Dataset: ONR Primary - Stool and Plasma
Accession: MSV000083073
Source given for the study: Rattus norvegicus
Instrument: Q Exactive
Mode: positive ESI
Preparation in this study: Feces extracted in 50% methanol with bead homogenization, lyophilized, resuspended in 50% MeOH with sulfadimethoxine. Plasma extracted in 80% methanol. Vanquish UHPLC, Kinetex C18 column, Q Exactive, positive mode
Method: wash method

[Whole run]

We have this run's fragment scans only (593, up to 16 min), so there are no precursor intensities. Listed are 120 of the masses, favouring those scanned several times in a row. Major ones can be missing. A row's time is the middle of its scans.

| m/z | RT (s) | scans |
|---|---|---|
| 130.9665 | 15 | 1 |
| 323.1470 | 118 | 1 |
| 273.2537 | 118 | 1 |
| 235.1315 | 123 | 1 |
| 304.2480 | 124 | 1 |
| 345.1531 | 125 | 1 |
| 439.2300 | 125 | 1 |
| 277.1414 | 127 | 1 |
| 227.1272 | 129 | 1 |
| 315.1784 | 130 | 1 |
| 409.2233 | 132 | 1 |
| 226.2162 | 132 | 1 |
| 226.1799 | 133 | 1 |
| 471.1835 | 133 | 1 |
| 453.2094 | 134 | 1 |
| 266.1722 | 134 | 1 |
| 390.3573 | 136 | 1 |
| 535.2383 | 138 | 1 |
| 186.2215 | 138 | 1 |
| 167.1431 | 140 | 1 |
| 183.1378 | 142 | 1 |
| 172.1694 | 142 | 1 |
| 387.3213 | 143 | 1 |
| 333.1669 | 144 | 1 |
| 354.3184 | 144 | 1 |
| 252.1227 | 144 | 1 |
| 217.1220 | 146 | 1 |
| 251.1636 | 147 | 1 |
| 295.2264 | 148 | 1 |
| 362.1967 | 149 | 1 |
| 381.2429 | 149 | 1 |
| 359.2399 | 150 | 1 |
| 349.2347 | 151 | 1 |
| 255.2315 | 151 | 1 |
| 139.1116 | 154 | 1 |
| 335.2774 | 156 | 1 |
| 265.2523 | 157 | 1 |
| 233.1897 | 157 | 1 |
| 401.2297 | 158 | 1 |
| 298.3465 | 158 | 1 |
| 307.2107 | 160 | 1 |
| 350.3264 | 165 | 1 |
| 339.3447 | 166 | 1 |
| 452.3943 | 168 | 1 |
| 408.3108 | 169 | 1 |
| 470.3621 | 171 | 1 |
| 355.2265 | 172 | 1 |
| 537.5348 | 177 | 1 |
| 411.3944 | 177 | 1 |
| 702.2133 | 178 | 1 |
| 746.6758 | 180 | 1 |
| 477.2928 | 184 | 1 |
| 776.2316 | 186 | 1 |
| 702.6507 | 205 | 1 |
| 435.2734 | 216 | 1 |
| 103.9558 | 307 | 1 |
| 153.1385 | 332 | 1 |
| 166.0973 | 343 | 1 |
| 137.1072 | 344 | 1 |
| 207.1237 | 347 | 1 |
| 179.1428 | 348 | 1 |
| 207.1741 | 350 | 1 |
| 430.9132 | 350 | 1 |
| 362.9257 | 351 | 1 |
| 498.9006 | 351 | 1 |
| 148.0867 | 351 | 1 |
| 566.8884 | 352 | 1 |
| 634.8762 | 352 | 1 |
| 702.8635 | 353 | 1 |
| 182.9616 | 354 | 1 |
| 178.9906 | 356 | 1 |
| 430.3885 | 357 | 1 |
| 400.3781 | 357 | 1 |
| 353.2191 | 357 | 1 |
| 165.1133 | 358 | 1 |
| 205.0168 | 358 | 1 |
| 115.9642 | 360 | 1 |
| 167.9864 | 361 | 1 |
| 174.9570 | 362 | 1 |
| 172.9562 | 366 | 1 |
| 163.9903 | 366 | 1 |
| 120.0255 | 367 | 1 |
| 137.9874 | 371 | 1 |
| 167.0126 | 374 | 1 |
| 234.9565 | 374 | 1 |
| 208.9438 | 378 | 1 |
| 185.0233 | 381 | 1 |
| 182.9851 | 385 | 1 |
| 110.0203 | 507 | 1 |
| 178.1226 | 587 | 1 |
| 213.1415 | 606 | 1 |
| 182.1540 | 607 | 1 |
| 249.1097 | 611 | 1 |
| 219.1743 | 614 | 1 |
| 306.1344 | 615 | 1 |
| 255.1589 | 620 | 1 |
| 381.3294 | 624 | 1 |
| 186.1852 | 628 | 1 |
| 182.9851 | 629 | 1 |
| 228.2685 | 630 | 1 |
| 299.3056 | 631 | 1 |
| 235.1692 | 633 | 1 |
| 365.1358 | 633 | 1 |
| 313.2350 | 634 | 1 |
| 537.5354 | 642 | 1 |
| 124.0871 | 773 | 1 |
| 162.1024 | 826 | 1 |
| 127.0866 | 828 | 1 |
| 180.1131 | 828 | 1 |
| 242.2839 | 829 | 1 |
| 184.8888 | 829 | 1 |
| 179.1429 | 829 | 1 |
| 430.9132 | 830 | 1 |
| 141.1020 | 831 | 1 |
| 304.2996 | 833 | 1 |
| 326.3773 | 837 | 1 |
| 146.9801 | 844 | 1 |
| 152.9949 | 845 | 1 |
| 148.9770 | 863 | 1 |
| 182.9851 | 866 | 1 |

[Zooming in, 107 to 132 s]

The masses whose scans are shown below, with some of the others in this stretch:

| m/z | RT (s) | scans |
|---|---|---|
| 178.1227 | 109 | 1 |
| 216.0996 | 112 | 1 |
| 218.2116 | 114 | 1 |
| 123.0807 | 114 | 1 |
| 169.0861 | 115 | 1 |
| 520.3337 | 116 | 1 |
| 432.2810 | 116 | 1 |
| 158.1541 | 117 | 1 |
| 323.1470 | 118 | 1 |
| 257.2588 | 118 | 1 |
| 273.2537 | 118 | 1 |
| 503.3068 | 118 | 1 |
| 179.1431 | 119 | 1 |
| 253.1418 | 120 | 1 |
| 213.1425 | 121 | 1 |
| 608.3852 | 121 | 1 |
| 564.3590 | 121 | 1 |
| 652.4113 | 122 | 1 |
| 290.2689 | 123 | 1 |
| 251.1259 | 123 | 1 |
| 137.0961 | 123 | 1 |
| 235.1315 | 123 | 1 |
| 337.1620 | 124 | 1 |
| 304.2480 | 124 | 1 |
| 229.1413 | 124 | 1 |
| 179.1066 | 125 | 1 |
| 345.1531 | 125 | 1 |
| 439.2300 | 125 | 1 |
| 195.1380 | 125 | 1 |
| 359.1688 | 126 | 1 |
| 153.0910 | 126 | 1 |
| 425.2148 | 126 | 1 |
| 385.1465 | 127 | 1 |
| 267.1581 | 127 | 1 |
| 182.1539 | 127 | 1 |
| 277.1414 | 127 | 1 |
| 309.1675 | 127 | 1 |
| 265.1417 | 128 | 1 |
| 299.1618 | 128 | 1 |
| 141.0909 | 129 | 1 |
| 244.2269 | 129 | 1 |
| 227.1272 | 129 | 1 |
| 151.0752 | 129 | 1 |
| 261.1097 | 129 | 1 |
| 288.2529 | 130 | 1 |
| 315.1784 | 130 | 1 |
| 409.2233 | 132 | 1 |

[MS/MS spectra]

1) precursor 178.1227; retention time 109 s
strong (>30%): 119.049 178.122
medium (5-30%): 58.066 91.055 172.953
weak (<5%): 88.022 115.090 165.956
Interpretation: Composition C11H16NO+; not identified further.
Ranked candidates for C11H16NO [M]+:
- 18% (3-formylphenyl)methyl-trimethylazanium, C[N+](C)(C)Cc1cccc(C=O)c1
- 18% (2-formylphenyl)methyl-trimethylazanium, C[N+](C)(C)Cc1ccccc1C=O
- 16% trimethyl(phenacyl)azanium, C[N+](C)(C)CC(=O)c1ccccc1
- 4% (4-formylphenyl)methyl-trimethylazanium, C[N+](C)(C)Cc1ccc(C=O)cc1
- 44% other
Peak assignments:
- 58.066 C3H8N+ (C8H8O lost)
- 91.055 C7H7+ (C4H9NO lost)
- 119.049 C8H7O+ (C3H9N lost)
- 178.122 precursor

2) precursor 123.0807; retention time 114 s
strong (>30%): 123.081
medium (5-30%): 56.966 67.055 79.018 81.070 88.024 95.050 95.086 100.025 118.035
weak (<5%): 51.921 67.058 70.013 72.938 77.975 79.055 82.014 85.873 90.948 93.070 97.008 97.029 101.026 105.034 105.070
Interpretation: Ion C8H11O+, likely [M+H]+ of C8H10O; structure open.
Peak assignments:
- 67.055 C5H7+ (C3H4O lost)
- 79.018 C5H3O+ (C3H8 lost)
- 79.055 C6H7+ (C2H4O lost)
- 81.070 C6H9+ (C2H2O lost)
- 93.070 C7H9+ (CH2O lost)
- 95.050 C6H7O+ (C2H4 lost)
- 95.086 C7H11+ (CO lost)
- 105.070 C8H9+ (H2O lost)
- 123.081 precursor

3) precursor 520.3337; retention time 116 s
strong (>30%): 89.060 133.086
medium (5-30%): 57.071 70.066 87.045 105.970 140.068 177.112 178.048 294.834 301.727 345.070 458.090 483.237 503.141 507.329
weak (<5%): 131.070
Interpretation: C22H46O12, seen as [M+NH4]+; assigned to undecaethylene glycol, OCCOCCOCCOCCOCCOCCOCCOCCOCCOCCOCCO.
Ranked candidates for C22H46O12 [M+NH4]+:
- 92% undecaethylene glycol, OCCOCCOCCOCCOCCOCCOCCOCCOCCOCCOCCO
- 8% other
Peak assignments:
- 57.071 C4H9+
- 87.045 C4H7O2+
- 89.060 C4H9O2+ from *CCOCCO
- 131.070 C6H11O3+
- 133.086 C6H13O3+ from *CCOCCOCCO
- 177.112 C8H17O4+ from *CCOCCOCCOCCO

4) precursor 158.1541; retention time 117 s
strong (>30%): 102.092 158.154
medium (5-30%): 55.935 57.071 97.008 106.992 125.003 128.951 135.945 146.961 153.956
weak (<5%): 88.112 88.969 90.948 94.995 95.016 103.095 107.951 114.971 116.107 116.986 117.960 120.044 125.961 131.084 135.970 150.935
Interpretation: Ion C9H20NO+, likely [M+H]+ of C9H19NO; structure open.

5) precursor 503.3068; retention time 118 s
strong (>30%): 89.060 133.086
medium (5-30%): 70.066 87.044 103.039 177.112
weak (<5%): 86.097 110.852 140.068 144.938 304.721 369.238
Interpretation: Comes out with scan 3, and the two masses fit one molecule, C22H46O12, as [M+NH4]+ there and [M+H]+ here. C22H46O12, seen as [M+H]+; assigned to undecaethylene glycol, OCCOCCOCCOCCOCCOCCOCCOCCOCCOCCOCCO. Likely class: Organooxygen compounds.
Ranked candidates for C22H46O12 [M+H]+:
- 93% undecaethylene glycol, OCCOCCOCCOCCOCCOCCOCCOCCOCCOCCOCCO
- 7% other
Peak assignments:
- 87.044 C4H7O2+
- 89.060 C4H9O2+ from *CCOCCO
- 103.039 C4H7O3+
- 133.086 C6H13O3+ from *CCOCCOCCO
- 177.112 C8H17O4+ from *CCOCCOCCOCCO

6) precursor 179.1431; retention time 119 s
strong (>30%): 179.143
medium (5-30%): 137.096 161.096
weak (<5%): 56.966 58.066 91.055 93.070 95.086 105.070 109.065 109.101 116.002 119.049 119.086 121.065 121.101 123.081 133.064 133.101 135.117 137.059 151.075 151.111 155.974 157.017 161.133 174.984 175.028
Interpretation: Composition C12H19O+; not identified further.
Ranked candidates for C12H18O [M+H]+:
- 6% 1,4a-dimethyl-3,4,5,6,7,8-hexahydronaphthalen-2-one, CC1=C2CCCCC2(C)CCC1=O
- 5% 1,8-dimethyl-4,4a,5,6,7,8-hexahydro-3H-naphthalen-2-one, CC1=C2C(C)CCCC2CCC1=O
- 4% 4a,8-Dimethyl-4,4a,5,6,7,8-hexahydro-3H-, CC1CCCC2(C)CCC(=O)C=C12
- 4% CC1CCCC2(C)CC(O)=CC=C12 (in silico)
- 81% other
Peak assignments:
- 91.055 C7H7+ (C5H12O lost)
- 93.070 C7H9+ (C5H10O lost)
- 95.086 C7H11+ (C5H8O lost)
- 105.070 C8H9+ (C4H10O lost)
- 109.065 C7H9O+ (C5H10 lost)
- 109.101 C8H13+ (C4H6O lost)
- 119.086 C9H11+ (C3H8O lost)
- 121.065 C8H9O+ (C4H10 lost)
- 121.101 C9H13+ (C3H6O lost)
- 123.081 C8H11O+ (C4H8 lost)
- 133.101 C10H13+ (C2H6O lost)
- 135.117 C10H15+ (C2H4O lost)
- 137.096 C9H13O+ (C3H6 lost)
- 151.111 C10H15O+ (C2H4 lost)
- 161.133 C12H17+ (H2O lost)
- 179.143 precursor

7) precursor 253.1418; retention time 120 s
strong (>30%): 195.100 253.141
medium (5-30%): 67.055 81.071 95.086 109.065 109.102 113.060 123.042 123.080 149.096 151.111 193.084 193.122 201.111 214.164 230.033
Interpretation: Precursor loses C2H4O2 to 193.122. By mass alone: 149.096 C10H13O+, 123.080 C8H11O+, 113.060 C6H9O2+, 109.102 C8H13+, 95.086 C7H11+, 67.055 C5H7+. Formula: undetermined. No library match.

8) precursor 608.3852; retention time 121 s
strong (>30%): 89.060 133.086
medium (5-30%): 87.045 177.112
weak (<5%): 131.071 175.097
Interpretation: C26H54O14, seen as [M+NH4]+; assigned to HO-PEG13-OH, OCCOCCOCCOCCOCCOCCOCCOCCOCCOCCOCCOCCOCCO.
Ranked candidates for C26H54O14 [M+NH4]+:
- 97% HO-PEG13-OH, OCCOCCOCCOCCOCCOCCOCCOCCOCCOCCOCCOCCOCCO
- 3% other
Peak assignments:
- 87.045 C4H7O2+
- 89.060 C4H9O2+ from *CCOCCO
- 133.086 C6H13O3+ from *CCOCCOCCO
- 177.112 C8H17O4+ from *CCOCCOCCOCCO

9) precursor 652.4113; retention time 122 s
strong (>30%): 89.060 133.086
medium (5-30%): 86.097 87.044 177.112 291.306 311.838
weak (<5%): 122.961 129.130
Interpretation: Likely HO-PEG14-OH, OCCOCCOCCOCCOCCOCCOCCOCCOCCOCCOCCOCCOCCOCCO (C28H58O15, [M+NH4]+).
Ranked candidates for C28H58O15 [M+NH4]+:
- 85% HO-PEG14-OH, OCCOCCOCCOCCOCCOCCOCCOCCOCCOCCOCCOCCOCCOCCO
- 15% other
Peak assignments:
- 87.044 C4H7O2+
- 89.060 C4H9O2+ from *CCOCCO
- 133.086 C6H13O3+ from *CCOCCOCCO
- 177.112 C8H17O4+ from *CCOCCOCCOCCO
- 291.306 C21H39+

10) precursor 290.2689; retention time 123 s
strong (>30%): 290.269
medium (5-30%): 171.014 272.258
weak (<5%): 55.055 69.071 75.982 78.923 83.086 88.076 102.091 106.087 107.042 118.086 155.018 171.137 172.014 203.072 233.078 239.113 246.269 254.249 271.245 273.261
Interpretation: Ion C16H36NO3+, likely [M+H]+ of C16H35NO3; structure open. Likely class: Organonitrogen compounds.
Ranked candidates for C16H35NO3 [M+H]+:
- 14% 1-[bis(2-hydroxyethyl)amino]dodecan-2-ol, CCCCCCCCCCC(O)CN(CCO)CCO
- 86% other
Peak assignments:
- 55.055 C4H7+
- 69.071 C5H9+
- 83.086 C6H11+
- 88.076 C4H10NO+
- 102.091 C5H12NO+ (C11H24O2 lost)
- 106.087 C4H12NO2+ (C12H24O lost)
- 118.086 C5H12NO2+ (C11H24O lost)
- 254.249 C16H32NO+ (2 H2O lost)
- 272.258 C16H34NO2+ (H2O lost)
- 290.269 precursor

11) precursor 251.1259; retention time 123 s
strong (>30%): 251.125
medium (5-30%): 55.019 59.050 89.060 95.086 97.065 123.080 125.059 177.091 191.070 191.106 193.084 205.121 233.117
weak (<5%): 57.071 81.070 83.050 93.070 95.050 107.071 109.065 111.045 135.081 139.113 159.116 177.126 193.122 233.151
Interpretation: Precursor loses CH2O2 to 205.121, C2H4O2 to 191.106, C2H2O3 to 177.126. By mass alone: 123.080 C8H11O+, 111.045 C6H7O2+, 109.065 C7H9O+, 107.071 C4H11O3+, 97.065 C6H9O+, 95.086 C7H11+, 93.070 C7H9+, 89.060 C4H9O2+, 83.050 C5H7O+, 81.070 C6H9+. Commonly read as 89.060 (polyethylene glycol unit), though other structures fit. Formula: undetermined. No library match.

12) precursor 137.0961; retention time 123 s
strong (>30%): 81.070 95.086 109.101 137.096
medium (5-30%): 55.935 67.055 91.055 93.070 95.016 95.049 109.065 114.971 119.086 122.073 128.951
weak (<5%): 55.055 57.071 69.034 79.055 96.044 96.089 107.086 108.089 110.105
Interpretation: Composition C9H13O+; not identified further.
Peak assignments:
- 55.055 C4H7+ (C5H6O lost)
- 57.071 C4H9+ (C5H4O lost)
- 67.055 C5H7+ (C4H6O lost)
- 79.055 C6H7+ (C3H6O lost)
- 81.070 C6H9+ (C3H4O lost)
- 91.055 C7H7+ (C2H6O lost)
- 93.070 C7H9+ (C2H4O lost)
- 95.049 C6H7O+ (C3H6 lost)
- 95.086 C7H11+ (C2H2O lost)
- 107.086 C8H11+ (CH2O lost)
- 109.065 C7H9O+ (C2H4 lost)
- 109.101 C8H13+ (CO lost)
- 119.086 C9H11+ (H2O lost)
- 122.073 C8H10O+•
- 137.096 precursor

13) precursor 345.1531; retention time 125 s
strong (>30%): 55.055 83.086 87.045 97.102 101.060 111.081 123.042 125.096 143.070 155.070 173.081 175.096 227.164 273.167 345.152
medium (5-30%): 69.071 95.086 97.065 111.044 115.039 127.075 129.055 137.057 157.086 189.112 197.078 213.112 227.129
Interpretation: Precursor loses C5H8O4 to 213.112. By mass alone: 157.086 C8H13O3+, 143.070 C7H11O3+, 129.055 C6H9O3+, 127.075 C7H11O2+, 125.096 C8H13O+, 115.039 C5H7O3+, 111.081 C7H11O+, 111.044 C6H7O2+, 101.060 C5H9O2+, 97.102 C7H13+, 97.065 C6H9O+, 95.086 C7H11+, 87.045 C4H7O2+, 83.086 C6H11+. Formula candidates: C16H25O8+ 0.15. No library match.

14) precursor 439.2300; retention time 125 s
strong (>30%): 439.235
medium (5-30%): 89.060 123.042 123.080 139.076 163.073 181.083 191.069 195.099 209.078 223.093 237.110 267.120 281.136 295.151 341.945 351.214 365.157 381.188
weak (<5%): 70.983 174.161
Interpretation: By mass alone: 174.161 C8H20N3O+, 139.076 C8H11O2+, 123.080 C8H11O+, 89.060 C4H9O2+. Commonly read as 89.060 (polyethylene glycol unit), though other structures fit. Formula: undetermined. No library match.

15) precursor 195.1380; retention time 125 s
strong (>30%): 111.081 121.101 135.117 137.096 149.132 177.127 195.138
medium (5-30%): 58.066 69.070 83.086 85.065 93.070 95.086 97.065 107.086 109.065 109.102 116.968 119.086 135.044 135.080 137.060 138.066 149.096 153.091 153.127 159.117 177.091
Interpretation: Composition C12H19O2+; not identified further.
Peak assignments:
- 69.070 C5H9+ (C7H10O2 lost)
- 83.086 C6H11+ (C6H8O2 lost)
- 85.065 C5H9O+ (C7H10O lost)
- 93.070 C7H9+ (C5H10O2 lost)
- 95.086 C7H11+ (C5H8O2 lost)
- 97.065 C6H9O+ (C6H10O lost)
- 107.086 C8H11+ (C4H8O2 lost)
- 109.065 C7H9O+ (C5H10O lost)
- 109.102 C8H13+ (C4H6O2 lost)
- 111.081 C7H11O+ (C5H8O lost)
- 119.086 C9H11+ (C3H8O2 lost)
- 121.101 C9H13+ (C3H6O2 lost)
- 135.080 C9H11O+ (C3H8O lost)
- 135.117 C10H15+ (C2H4O2 lost)
- 137.060 C8H9O2+ (C4H10 lost)
- 137.096 C9H13O+ (C3H6O lost)
- 149.096 C10H13O+ (C2H6O lost)
- 149.132 C11H17+ (CH2O2 lost)
- 153.091 C9H13O2+ (C3H6 lost)
- 153.127 C10H17O+ (C2H2O lost)
- 159.117 C12H15+ (2 H2O lost)
- 177.127 C12H17O+ (H2O lost)
- 195.138 precursor

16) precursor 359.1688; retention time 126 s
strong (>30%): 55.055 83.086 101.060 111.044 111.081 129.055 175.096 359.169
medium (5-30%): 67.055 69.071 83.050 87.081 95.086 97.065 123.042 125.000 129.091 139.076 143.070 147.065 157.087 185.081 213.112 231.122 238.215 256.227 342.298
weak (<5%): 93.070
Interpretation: Best ion formula, uncertain: C17H27O8+.
Peak assignments:
- 55.055 C4H7+
- 67.055 C5H7+
- 69.071 C5H9+
- 83.050 C5H7O+
- 83.086 C6H11+
- 87.081 C5H11O+
- 93.070 C7H9+
- 95.086 C7H11+
- 97.065 C6H9O+
- 101.060 C5H9O2+
- 111.044 C6H7O2+
- 111.081 C7H11O+
- 129.055 C6H9O3+
- 129.091 C7H13O2+
- 139.076 C8H11O2+
- 143.070 C7H11O3+
- 147.065 C6H11O4+
- 157.087 C8H13O3+
- 175.096 C8H15O4+ (C9H12O4 lost)
- 185.081 C9H13O4+ (C8H14O4 lost)
- 213.112 C11H17O4+ (C6H10O4 lost)
- 359.169 precursor

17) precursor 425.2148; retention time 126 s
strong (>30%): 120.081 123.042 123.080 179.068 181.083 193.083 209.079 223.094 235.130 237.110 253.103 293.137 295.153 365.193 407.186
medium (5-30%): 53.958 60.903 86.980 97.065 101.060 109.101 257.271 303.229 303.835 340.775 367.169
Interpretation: By mass alone: 123.080 C8H11O+, 120.081 C8H10N+, 109.101 C8H13+, 101.060 C5H9O2+, 97.065 C6H9O+. Commonly read as 120.081 (phenylalanine immonium), though other structures fit. Formula: undetermined. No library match.

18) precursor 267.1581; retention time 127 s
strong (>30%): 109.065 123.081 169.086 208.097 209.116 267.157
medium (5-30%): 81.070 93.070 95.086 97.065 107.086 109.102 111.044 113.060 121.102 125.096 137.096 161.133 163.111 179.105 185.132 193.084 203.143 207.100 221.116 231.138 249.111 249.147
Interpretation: Precursor loses H2O to 249.147, 2 H2O to 231.138, CH2O2 + H2O to 203.143, C6H10O4 to 121.102. By mass alone: 161.133 C12H17+, 137.096 C9H13O+, 125.096 C8H13O+, 123.081 C8H11O+, 121.102 C9H13+, 113.060 C6H9O2+, 111.044 C6H7O2+, 109.102 C8H13+, 109.065 C7H9O+, 107.086 C8H11+, 97.065 C6H9O+, 95.086 C7H11+, 93.070 C7H9+, 81.070 C6H9+. Formula: undetermined. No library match.

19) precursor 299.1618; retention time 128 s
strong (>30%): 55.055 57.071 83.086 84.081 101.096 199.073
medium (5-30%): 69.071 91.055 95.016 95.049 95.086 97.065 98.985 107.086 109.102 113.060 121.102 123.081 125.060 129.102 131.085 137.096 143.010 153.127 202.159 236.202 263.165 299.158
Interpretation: By mass alone: 129.102 C6H13N2O+, 125.060 C7H9O2+, 123.081 C8H11O+, 121.102 C9H13+, 113.060 C6H9O2+, 109.102 C8H13+, 107.086 C8H11+, 101.096 C6H13O+, 97.065 C6H9O+, 95.086 C7H11+, 95.049 C6H7O+, 91.055 C7H7+, 84.081 C5H10N+, 83.086 C6H11+, 69.071 C5H9+. Commonly read as 84.081 (lysine or pipecolate immonium), though other structures fit. Formula: undetermined. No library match.

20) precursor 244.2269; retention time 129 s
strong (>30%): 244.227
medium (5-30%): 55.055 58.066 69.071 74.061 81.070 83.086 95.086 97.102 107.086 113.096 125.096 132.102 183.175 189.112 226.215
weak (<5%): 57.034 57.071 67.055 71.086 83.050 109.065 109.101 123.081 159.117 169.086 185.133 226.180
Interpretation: Best ion formula, uncertain: C14H30NO2+.
Peak assignments:
- 55.055 C4H7+ (C10H23NO2 lost)
- 57.034 C3H5O+ (C11H25NO lost)
- 57.071 C4H9+ (C10H21NO2 lost)
- 58.066 C3H8N+ (C11H22O2 lost)
- 67.055 C5H7+
- 69.071 C5H9+ (C9H21NO2 lost)
- 71.086 C5H11+ (C9H19NO2 lost)
- 74.061 C3H8NO+ (C11H22O lost)
- 81.070 C6H9+
- 83.050 C5H7O+
- 83.086 C6H11+ (C8H19NO2 lost)
- 95.086 C7H11+
- 97.102 C7H13+ (C7H17NO2 lost)
- 107.086 C8H11+
- 109.065 C7H9O+
- 109.101 C8H13+
- 113.096 C7H13O+ (C7H17NO lost)
- 123.081 C8H11O+
- 125.096 C8H13O+
- 132.102 C6H14NO2+ (C8H16 lost)
- 183.175 C12H23O+ (C2H7NO lost)
- 244.227 precursor

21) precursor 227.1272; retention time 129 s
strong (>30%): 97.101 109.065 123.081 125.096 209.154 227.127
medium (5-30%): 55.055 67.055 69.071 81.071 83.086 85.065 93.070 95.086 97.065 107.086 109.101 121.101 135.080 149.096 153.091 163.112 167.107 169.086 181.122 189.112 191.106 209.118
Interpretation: Precursor loses 2 H2O to 191.106, CH2O2 + H2O to 163.112, C5H8O4 to 95.086, C6H10O4 to 81.071. By mass alone: 163.112 C11H15O+, 149.096 C10H13O+, 125.096 C8H13O+, 123.081 C8H11O+, 121.101 C9H13+, 109.101 C8H13+, 109.065 C7H9O+, 107.086 C8H11+, 97.101 C7H13+, 97.065 C6H9O+, 95.086 C7H11+, 93.070 C7H9+, 85.065 C5H9O+, 83.086 C6H11+, 81.071 C6H9+. Formula: undetermined. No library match.

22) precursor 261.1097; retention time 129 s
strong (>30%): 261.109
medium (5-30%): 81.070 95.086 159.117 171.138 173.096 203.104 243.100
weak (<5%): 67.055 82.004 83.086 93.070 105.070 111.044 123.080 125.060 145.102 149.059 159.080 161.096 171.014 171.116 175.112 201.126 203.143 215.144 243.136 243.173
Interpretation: Precursor loses H2O to 243.100. By mass alone: 145.102 C11H13+, 125.060 C7H9O2+, 123.080 C8H11O+, 111.044 C6H7O2+, 105.070 C8H9+, 95.086 C7H11+, 93.070 C7H9+, 83.086 C6H11+, 81.070 C6H9+. Formula: undetermined. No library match.

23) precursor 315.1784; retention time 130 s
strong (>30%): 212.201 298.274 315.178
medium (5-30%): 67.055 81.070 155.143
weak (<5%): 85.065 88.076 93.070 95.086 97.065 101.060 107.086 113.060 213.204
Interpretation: By mass alone: 155.143 C10H19O+, 81.070 C6H9+. Formula: undetermined. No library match.

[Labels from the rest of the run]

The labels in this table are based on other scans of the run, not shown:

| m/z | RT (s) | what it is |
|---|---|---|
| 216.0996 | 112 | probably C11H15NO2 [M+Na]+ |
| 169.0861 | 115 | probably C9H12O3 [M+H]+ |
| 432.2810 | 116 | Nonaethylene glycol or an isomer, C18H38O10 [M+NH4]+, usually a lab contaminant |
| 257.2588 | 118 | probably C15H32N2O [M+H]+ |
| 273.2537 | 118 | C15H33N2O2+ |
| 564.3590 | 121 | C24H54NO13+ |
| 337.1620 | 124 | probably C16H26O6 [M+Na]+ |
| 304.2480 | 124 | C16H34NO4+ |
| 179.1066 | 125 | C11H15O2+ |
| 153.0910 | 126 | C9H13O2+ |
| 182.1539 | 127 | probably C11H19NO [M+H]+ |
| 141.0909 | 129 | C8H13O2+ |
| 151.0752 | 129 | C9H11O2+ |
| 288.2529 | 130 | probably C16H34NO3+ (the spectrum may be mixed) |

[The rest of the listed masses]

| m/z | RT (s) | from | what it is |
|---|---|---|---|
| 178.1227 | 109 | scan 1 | C11H16NO+ |
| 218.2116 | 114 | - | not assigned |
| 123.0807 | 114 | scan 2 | probably C8H10O [M+H]+ |
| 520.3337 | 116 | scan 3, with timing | probably [M+NH4]+ of the molecule that gives 503.3068 (undecaethylene glycol), usually a lab contaminant |
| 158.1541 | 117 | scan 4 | probably C9H19NO [M+H]+ |
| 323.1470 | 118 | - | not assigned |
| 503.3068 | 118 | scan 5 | undecaethylene glycol, C22H46O12 [M+H]+, usually a lab contaminant |
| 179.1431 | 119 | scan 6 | C12H19O+ |
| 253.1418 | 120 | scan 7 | not assigned |
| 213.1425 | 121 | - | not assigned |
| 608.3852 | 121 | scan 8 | HO-PEG13-OH, C26H54O14 [M+NH4]+, usually a lab contaminant |
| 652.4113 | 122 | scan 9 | likely HO-PEG14-OH, C28H58O15 [M+NH4]+, usually a lab contaminant |
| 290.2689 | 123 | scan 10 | probably C16H35NO3 [M+H]+ |
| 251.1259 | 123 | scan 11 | not assigned |
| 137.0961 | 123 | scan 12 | C9H13O+ |
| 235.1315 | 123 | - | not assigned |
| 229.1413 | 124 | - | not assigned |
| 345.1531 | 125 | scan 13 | not assigned |
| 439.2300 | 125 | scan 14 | not assigned |
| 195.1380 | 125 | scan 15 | C12H19O2+ |
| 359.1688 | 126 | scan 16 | tentatively C17H27O8+ |
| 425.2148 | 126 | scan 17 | not assigned |
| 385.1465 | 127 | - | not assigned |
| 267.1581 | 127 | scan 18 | not assigned |
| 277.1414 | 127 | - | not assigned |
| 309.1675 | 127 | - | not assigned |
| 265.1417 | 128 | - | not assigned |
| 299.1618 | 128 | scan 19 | not assigned |
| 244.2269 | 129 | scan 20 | tentatively C14H30NO2+ |
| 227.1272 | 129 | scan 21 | not assigned |
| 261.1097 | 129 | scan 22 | not assigned |
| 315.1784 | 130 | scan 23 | not assigned |
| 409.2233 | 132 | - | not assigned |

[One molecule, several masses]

- At 118 s, 2 masses probably come from one molecule, undecaethylene glycol (C22H46O12), usually a lab contaminant: 503.3068 [M+H]+ and 520.3337 [M+NH4]+.